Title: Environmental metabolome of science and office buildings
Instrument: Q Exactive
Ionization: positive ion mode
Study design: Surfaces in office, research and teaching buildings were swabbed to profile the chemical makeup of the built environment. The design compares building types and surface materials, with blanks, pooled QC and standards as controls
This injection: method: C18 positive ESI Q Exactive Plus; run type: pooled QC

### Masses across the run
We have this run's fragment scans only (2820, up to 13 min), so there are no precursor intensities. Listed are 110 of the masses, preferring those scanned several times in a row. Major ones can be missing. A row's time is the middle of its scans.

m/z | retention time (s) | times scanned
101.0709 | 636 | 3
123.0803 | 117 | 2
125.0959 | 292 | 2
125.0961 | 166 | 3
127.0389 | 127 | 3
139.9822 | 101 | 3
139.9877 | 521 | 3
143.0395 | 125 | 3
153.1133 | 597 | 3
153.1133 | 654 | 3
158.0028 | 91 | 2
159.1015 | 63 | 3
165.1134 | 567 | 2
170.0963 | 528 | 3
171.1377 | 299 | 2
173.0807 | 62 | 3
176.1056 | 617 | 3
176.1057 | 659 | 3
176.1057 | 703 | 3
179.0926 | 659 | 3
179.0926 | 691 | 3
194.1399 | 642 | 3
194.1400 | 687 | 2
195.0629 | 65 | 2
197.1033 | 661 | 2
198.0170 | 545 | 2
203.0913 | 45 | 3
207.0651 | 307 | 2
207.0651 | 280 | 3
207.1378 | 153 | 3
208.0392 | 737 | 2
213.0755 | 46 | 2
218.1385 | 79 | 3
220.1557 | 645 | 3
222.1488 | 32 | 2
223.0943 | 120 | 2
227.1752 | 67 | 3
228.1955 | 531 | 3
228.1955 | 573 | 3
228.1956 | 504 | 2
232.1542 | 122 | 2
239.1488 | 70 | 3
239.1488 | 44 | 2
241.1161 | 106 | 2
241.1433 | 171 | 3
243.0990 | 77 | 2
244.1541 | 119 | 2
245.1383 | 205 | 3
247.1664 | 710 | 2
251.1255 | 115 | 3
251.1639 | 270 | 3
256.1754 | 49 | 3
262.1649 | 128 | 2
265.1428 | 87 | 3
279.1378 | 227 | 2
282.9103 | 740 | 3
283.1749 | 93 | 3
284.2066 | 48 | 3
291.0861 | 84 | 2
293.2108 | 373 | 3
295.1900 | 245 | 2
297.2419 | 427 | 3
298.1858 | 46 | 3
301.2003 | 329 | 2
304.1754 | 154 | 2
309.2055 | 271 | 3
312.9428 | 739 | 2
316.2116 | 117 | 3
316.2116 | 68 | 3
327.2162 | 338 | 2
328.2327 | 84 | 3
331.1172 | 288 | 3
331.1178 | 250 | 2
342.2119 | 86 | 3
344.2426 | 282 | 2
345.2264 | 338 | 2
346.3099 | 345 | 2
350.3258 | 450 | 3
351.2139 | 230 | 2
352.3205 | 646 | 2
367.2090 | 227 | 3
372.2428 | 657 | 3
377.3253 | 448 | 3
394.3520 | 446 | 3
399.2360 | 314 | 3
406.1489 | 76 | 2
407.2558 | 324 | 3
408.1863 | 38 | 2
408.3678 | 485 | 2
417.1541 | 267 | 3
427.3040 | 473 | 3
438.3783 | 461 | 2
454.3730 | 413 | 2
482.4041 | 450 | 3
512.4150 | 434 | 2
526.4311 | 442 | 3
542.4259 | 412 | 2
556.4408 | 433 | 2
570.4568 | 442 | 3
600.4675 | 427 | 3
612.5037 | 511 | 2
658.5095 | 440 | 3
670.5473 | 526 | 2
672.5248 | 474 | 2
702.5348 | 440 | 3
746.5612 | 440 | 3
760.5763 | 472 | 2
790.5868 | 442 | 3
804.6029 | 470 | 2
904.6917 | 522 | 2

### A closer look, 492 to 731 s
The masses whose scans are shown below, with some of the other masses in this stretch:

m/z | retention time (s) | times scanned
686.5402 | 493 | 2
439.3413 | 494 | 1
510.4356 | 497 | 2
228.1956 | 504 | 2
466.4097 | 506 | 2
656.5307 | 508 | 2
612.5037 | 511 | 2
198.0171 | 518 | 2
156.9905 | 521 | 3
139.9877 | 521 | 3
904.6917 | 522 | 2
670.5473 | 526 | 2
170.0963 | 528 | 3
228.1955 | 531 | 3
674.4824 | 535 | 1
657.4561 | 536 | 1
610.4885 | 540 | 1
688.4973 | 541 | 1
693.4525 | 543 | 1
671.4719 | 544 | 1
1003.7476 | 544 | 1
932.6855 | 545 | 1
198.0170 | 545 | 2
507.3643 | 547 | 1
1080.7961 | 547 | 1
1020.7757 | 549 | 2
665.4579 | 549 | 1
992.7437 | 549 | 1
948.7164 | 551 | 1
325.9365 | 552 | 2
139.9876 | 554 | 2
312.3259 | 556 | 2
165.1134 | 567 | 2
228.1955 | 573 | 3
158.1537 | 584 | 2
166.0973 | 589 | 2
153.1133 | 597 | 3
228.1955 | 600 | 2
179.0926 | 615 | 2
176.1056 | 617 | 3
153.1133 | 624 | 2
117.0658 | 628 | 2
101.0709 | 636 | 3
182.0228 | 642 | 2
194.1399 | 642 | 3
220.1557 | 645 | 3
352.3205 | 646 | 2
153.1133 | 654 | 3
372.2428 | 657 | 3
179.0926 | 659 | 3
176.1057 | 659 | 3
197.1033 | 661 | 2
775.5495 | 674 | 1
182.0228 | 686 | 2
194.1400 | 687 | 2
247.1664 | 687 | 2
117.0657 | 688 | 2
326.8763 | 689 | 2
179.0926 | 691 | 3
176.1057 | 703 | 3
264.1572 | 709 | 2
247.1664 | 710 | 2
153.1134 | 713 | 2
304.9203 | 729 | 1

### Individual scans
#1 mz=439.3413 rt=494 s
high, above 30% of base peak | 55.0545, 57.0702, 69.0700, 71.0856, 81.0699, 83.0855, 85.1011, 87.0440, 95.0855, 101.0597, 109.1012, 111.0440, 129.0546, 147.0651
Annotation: C26H47O5+ fits the precursor's mass; [M+H]+ of C26H46O5. Structure not assigned.
Annotated peaks: 55.0545: C4H7+; 57.0702: C4H9+; 69.0700: C5H9+; 71.0856: C5H11+; 81.0699: C6H9+; 83.0855: C6H11+; 85.1011: C6H13+; 87.0440: C4H7O2+; 95.0855: C7H11+; 101.0597: C5H9O2+; 109.1012: C8H13+; 111.0440: C6H7O2+; 129.0546: C6H9O3+; 147.0651: C6H11O4+

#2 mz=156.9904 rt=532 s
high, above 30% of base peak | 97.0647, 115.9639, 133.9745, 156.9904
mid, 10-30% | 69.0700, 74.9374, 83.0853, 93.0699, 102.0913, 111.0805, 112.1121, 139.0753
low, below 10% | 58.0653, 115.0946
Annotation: Likely inorganic or metal-containing ion. This scan alone may not settle the call.

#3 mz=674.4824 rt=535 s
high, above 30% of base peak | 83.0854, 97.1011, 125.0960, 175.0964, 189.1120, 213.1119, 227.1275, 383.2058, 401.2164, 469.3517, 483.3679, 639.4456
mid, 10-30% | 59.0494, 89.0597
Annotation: Best ion formula, uncertain: C36H68NO10+.
Annotated peaks: 59.0494: C3H7O+; 83.0854: C6H11+; 97.1011: C7H13+; 125.0960: C8H13O+; 175.0964: C8H15O4+; 189.1120: C9H17O4+; 213.1119: C11H17O4+; 227.1275: C12H19O4+; 401.2164: C20H33O8+; 469.3517: C27H49O6+; 483.3679: C28H51O6+; 639.4456: C36H63O9+ (loss of H2O + NH3)

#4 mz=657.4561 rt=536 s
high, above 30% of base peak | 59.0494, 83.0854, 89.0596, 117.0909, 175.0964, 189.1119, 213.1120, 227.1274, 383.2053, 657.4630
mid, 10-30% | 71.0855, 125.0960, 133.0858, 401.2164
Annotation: Best ion formula, uncertain: C36H65O10+.
Annotated peaks: 59.0494: C3H7O+; 71.0855: C5H11+; 83.0854: C6H11+; 117.0909: C6H13O2+; 125.0960: C8H13O+; 175.0964: C8H15O4+; 189.1119: C9H17O4+; 213.1120: C11H17O4+; 227.1274: C12H19O4+; 383.2053: C20H31O7+; 401.2164: C20H33O8+; 657.4630: C36H65O10+ (precursor)

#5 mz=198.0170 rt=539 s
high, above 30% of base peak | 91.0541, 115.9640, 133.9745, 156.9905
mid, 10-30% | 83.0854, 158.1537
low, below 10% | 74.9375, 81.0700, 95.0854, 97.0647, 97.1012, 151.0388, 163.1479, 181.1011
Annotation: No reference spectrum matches. No confident formula.

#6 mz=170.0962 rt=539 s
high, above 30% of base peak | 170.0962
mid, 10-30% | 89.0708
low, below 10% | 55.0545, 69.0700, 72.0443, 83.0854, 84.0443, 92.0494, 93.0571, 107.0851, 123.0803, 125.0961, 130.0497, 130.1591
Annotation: Ion formula C12H12N+; adduct and structure open. Possibly formed in the source.

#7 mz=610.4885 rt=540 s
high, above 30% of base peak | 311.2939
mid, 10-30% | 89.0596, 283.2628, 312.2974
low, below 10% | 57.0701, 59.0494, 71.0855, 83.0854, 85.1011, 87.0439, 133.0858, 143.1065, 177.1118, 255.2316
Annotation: Tentatively CCCCCCCCCCCCCCCCCC(=O)OCCOCCOCCOCCOCCOCCOCCO or a related isomer (C32H64O9, [M+NH4]+).
Annotated peaks: 57.0701: C4H9+; 59.0494: C3H7O+; 71.0855: C5H11+; 85.1011: C6H13+; 283.2628: C18H35O2+; 311.2939: C20H39O2+

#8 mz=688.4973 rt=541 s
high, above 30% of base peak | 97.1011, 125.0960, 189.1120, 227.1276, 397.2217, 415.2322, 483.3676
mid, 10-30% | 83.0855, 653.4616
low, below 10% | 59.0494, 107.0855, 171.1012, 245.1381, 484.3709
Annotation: Best ion formula, uncertain: C37H70NO10+.
Annotated peaks: 59.0494: C3H7O+; 83.0855: C6H11+; 97.1011: C7H13+; 107.0855: C8H11+; 125.0960: C8H13O+; 171.1012: C9H15O3+; 189.1120: C9H17O4+; 227.1276: C12H19O4+; 245.1381: C12H21O5+; 415.2322: C21H35O8+; 483.3676: C28H51O6+; 653.4616: C37H65O9+ (loss of H2O + NH3)

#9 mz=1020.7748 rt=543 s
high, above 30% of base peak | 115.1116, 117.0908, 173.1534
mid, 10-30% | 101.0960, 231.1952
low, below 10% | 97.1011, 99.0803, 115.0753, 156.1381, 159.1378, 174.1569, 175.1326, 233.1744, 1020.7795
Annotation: Best ion formula, uncertain: C52H110NO17+.
Ranked candidates for C52H106O17 [M+NH4]+: CCCCOCC(C)OCC(C)OCC(C)OCC(C)OCC(C)OCC(C)OCC(C)OCC(C)OCC(C)OCC(C)OCC(C)OCC(C)OCC(C)OCC(C)OCC(C)OCC(C)O, p=48%; none of these, p=52%
Annotated peaks: 101.0960: C6H13O+; 115.0753: C6H11O2+; 115.1116: C7H15O+; 117.0908: C6H13O2+; 156.1381: C9H18NO+; 173.1534: C10H21O2+; 175.1326: C9H19O3+; 231.1952: C13H27O3+; 233.1744: C12H25O4+; 1020.7795: C52H110NO17+ (precursor)

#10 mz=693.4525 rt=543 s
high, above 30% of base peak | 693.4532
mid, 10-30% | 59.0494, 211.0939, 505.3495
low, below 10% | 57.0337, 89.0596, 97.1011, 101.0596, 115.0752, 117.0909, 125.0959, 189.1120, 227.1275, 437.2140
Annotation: Best ion formula, uncertain: C37H66NaO10+.
Annotated peaks: 57.0337: C3H5O+; 59.0494: C3H7O+; 97.1011: C7H13+; 101.0596: C5H9O2+; 115.0752: C6H11O2+; 117.0909: C6H13O2+; 125.0959: C8H13O+; 189.1120: C9H17O4+; 211.0939: C9H16NaO4+; 227.1275: C12H19O4+; 437.2140: C21H34NaO8+; 505.3495: C28H50NaO6+; 693.4532: C37H66NaO10+ (precursor)

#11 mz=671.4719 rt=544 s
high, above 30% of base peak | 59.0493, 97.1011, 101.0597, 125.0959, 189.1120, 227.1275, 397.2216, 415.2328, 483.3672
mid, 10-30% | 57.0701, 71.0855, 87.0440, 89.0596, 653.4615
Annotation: Best ion formula, uncertain: C37H67O10+.
Annotated peaks: 57.0701: C4H9+; 59.0493: C3H7O+; 71.0855: C5H11+; 87.0440: C4H7O2+; 97.1011: C7H13+; 101.0597: C5H9O2+; 125.0959: C8H13O+; 189.1120: C9H17O4+; 227.1275: C12H19O4+; 397.2216: C21H33O7+; 415.2328: C21H35O8+; 483.3672: C28H51O6+; 653.4615: C37H65O9+ (loss of H2O)

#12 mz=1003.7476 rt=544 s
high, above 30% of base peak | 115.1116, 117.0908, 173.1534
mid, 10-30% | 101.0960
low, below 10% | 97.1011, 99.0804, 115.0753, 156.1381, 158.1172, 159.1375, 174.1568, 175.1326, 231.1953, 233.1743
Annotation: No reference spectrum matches. No confident formula. Low-mass fragments fit 173.1534 C10H21O2+, 156.1381 C9H18NO+, 117.0908 C6H13O2+, 115.1116 C7H15O+, 115.0753 C6H11O2+, 101.0960 C6H13O+.

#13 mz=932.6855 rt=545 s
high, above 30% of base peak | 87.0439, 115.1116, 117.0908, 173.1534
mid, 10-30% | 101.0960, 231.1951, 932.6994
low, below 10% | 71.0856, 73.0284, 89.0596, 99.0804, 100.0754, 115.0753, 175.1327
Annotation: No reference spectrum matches. No confident formula. Low-mass fragments fit 173.1534 C10H21O2+, 117.0908 C6H13O2+, 115.1116 C7H15O+, 115.0753 C6H11O2+, 101.0960 C6H13O+, 100.0754 C5H10NO+, 99.0804 C6H11O+, 89.0596 C4H9O2+, 87.0439 C4H7O2+, 73.0284 C3H5O2+, 71.0856 C5H11+.

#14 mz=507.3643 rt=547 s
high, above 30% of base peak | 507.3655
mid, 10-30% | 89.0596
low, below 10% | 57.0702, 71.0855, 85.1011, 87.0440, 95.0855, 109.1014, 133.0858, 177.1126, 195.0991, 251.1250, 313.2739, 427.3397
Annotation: Best ion formula, uncertain: C28H52NaO6+.
Annotated peaks: 57.0702: C4H9+; 71.0855: C5H11+; 85.1011: C6H13+; 87.0440: C4H7O2+; 95.0855: C7H11+; 109.1014: C8H13+; 195.0991: C9H16NaO3+; 251.1250: C12H20NaO4+; 313.2739: C19H37O3+; 427.3397: C23H48NaO5+ (loss of C5H4O); 507.3655: C28H52NaO6+ (precursor)

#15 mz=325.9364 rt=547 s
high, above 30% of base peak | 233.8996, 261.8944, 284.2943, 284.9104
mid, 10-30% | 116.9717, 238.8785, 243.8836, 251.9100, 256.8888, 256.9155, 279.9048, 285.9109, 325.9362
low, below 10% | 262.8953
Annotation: Likely inorganic or metal-containing ion.

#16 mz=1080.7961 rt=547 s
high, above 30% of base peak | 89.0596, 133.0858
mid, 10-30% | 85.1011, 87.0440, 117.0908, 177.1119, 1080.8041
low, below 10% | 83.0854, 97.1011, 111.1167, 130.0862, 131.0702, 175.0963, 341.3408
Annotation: C54H114NO19+; most likely C54H110O19 as [M+NH4]+. No structure assigned. Class: Organooxygen compounds.
Ranked candidates for C54H110O19 [M+NH4]+: CCCCCCCCCCCCCCCCCCOCCOCCOCCOCCOCCOCCOCCOCCOCCOCCOCCOCCOCCOCCOCCOCCOCCOCCO, p=48%; none of these, p=52%
Annotated peaks: 83.0854: C6H11+; 85.1011: C6H13+; 87.0440: C4H7O2+; 89.0596: C4H9O2+; 97.1011: C7H13+; 111.1167: C8H15+; 117.0908: C6H13O2+; 131.0702: C6H11O3+; 133.0858: C6H13O3+; 175.0963: C8H15O4+; 177.1119: C8H17O4+; 341.3408: C22H45O2+; 1080.8041: C54H114NO19+ (precursor)

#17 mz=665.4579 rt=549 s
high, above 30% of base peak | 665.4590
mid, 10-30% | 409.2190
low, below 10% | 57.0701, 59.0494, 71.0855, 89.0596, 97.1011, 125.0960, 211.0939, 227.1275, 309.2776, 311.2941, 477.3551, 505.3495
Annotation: Best ion formula, uncertain: C36H66NaO9+.
Annotated peaks: 57.0701: C4H9+; 59.0494: C3H7O+; 71.0855: C5H11+; 97.1011: C7H13+; 125.0960: C8H13O+; 211.0939: C9H16NaO4+; 227.1275: C12H19O4+; 309.2776: C20H37O2+; 311.2941: C20H39O2+; 409.2190: C20H34NaO7+; 477.3551: C27H50NaO5+; 505.3495: C28H50NaO6+; 665.4590: C36H66NaO9+ (precursor)

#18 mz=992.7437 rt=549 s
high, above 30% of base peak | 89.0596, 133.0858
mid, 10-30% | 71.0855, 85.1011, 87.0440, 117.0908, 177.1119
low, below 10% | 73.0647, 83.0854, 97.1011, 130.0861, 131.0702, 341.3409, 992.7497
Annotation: Tentatively CCCCCCCCCCCCCCCCCCOCCOCCOCCOCCOCCOCCOCCOCCOCCOCCOCCOCCOCCOCCOCCOCCO or a related isomer (C50H102O17, [M+NH4]+).
Annotated peaks: 71.0855: C5H11+; 73.0647: C4H9O+; 83.0854: C6H11+; 85.1011: C6H13+; 87.0440: C4H7O2+; 89.0596: C4H9O2+; 97.1011: C7H13+; 117.0908: C6H13O2+; 131.0702: C6H11O3+; 133.0858: C6H13O3+; 177.1119: C8H17O4+; 341.3409: C22H45O2+; 992.7497: C50H106NO17+ (precursor)

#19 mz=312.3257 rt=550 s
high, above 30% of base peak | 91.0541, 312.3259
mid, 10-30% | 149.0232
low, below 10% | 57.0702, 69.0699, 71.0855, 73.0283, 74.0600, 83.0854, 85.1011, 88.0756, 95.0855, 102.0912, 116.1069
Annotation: Best ion formula, uncertain: C20H42NO+.

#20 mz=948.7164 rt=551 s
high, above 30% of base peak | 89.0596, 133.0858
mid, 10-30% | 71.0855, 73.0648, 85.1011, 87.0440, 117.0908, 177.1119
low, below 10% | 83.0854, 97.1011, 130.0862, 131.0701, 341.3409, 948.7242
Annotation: C48H102NO16+; most likely C48H98O16 as [M+NH4]+. No structure assigned.
Ranked candidates for C48H98O16 [M+NH4]+: CCCCCCCCCCCCCCCCCCOCCOCCOCCOCCOCCOCCOCCOCCOCCOCCOCCOCCOCCOCCOCCO, p=48%; none of these, p=52%
Annotated peaks: 71.0855: C5H11+; 73.0648: C4H9O+; 83.0854: C6H11+; 85.1011: C6H13+; 87.0440: C4H7O2+; 89.0596: C4H9O2+; 97.1011: C7H13+; 117.0908: C6H13O2+; 131.0701: C6H11O3+; 133.0858: C6H13O3+; 177.1119: C8H17O4+; 341.3409: C22H45O2+; 948.7242: C48H102NO16+ (precursor)

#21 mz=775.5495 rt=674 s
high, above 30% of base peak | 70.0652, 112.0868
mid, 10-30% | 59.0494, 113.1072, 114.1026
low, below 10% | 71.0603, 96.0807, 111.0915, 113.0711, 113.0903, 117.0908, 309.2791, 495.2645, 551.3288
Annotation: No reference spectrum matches. No confident formula. Low-mass fragments fit 114.1026 C5H12N3+, 113.1072 C6H13N2+, 113.0711 C5H9N2O+, 112.0868 C5H10N3+, 70.0652 C4H8N+, 59.0494 C3H7O+. Often a marker: 70.0652 (proline immonium); isomers are possible.

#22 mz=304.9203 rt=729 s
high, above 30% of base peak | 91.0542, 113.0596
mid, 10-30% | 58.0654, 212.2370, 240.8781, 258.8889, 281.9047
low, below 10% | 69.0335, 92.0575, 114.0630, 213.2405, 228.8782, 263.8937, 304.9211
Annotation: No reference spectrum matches. No confident formula. Low-mass fragments fit 91.0542 C7H7+, 58.0654 C3H8N+. Often a marker: 91.0542 (benzyl or tropylium); isomers are possible.

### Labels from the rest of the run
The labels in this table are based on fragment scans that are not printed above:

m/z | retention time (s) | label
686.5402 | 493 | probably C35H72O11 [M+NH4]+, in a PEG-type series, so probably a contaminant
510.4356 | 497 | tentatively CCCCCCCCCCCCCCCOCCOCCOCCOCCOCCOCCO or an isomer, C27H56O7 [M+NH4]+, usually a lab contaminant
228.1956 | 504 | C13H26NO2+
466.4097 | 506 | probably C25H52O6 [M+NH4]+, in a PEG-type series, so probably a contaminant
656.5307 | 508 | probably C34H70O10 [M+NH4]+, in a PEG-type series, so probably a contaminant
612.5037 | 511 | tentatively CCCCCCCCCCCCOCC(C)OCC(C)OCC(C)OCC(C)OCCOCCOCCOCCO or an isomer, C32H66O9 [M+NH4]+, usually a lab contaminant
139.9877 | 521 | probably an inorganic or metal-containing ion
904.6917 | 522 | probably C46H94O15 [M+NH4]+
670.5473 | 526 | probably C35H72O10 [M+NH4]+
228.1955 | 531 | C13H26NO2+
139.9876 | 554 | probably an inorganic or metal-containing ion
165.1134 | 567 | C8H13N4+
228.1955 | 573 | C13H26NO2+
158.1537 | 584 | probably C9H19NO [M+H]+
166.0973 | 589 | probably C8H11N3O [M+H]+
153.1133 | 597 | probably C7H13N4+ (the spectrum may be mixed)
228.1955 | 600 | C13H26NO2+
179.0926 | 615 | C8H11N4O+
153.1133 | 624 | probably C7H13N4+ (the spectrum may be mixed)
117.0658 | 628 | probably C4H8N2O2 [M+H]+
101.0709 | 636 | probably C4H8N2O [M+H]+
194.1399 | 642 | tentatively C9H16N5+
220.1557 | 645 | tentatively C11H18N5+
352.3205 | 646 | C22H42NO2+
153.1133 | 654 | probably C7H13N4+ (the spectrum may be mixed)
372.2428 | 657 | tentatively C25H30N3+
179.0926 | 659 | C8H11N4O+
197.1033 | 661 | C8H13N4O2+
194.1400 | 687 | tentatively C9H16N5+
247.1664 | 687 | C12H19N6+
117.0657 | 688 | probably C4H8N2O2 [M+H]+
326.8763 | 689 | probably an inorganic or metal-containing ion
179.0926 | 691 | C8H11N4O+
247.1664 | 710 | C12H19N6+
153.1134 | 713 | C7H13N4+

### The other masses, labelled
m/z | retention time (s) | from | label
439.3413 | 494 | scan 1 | probably C26H46O5 [M+H]+
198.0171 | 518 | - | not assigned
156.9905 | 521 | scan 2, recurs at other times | probably an inorganic or metal-containing ion (perhaps background, or a peak's tail)
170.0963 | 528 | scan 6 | probably C12H12N+
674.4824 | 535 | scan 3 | tentatively C36H68NO10+
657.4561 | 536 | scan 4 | tentatively C36H65O10+
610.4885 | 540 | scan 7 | tentatively CCCCCCCCCCCCCCCCCC(=O)OCCOCCOCCOCCOCCOCCOCCO or an isomer, C32H64O9 [M+NH4]+, usually a lab contaminant
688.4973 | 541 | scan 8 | tentatively C37H70NO10+
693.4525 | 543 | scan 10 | tentatively C37H66NaO10+
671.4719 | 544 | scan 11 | tentatively C37H67O10+
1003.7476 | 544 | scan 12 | not assigned
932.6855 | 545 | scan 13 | not assigned
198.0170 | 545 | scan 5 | not assigned
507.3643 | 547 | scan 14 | tentatively C28H52NaO6+
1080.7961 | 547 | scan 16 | probably C54H110O19 [M+NH4]+
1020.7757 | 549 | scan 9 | tentatively C52H110NO17+
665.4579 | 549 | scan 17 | tentatively C36H66NaO9+
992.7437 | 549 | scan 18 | tentatively CCCCCCCCCCCCCCCCCCOCCOCCOCCOCCOCCOCCOCCOCCOCCOCCOCCOCCOCCOCCOCCOCCO or an isomer, C50H102O17 [M+NH4]+, usually a lab contaminant
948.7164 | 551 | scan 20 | probably C48H98O16 [M+NH4]+
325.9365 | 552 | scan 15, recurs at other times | probably an inorganic or metal-containing ion (perhaps background, or a peak's tail)
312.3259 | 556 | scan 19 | tentatively C20H42NO+
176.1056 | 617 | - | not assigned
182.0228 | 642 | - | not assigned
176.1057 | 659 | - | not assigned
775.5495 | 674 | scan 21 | not assigned
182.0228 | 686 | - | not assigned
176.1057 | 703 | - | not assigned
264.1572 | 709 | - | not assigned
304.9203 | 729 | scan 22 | not assigned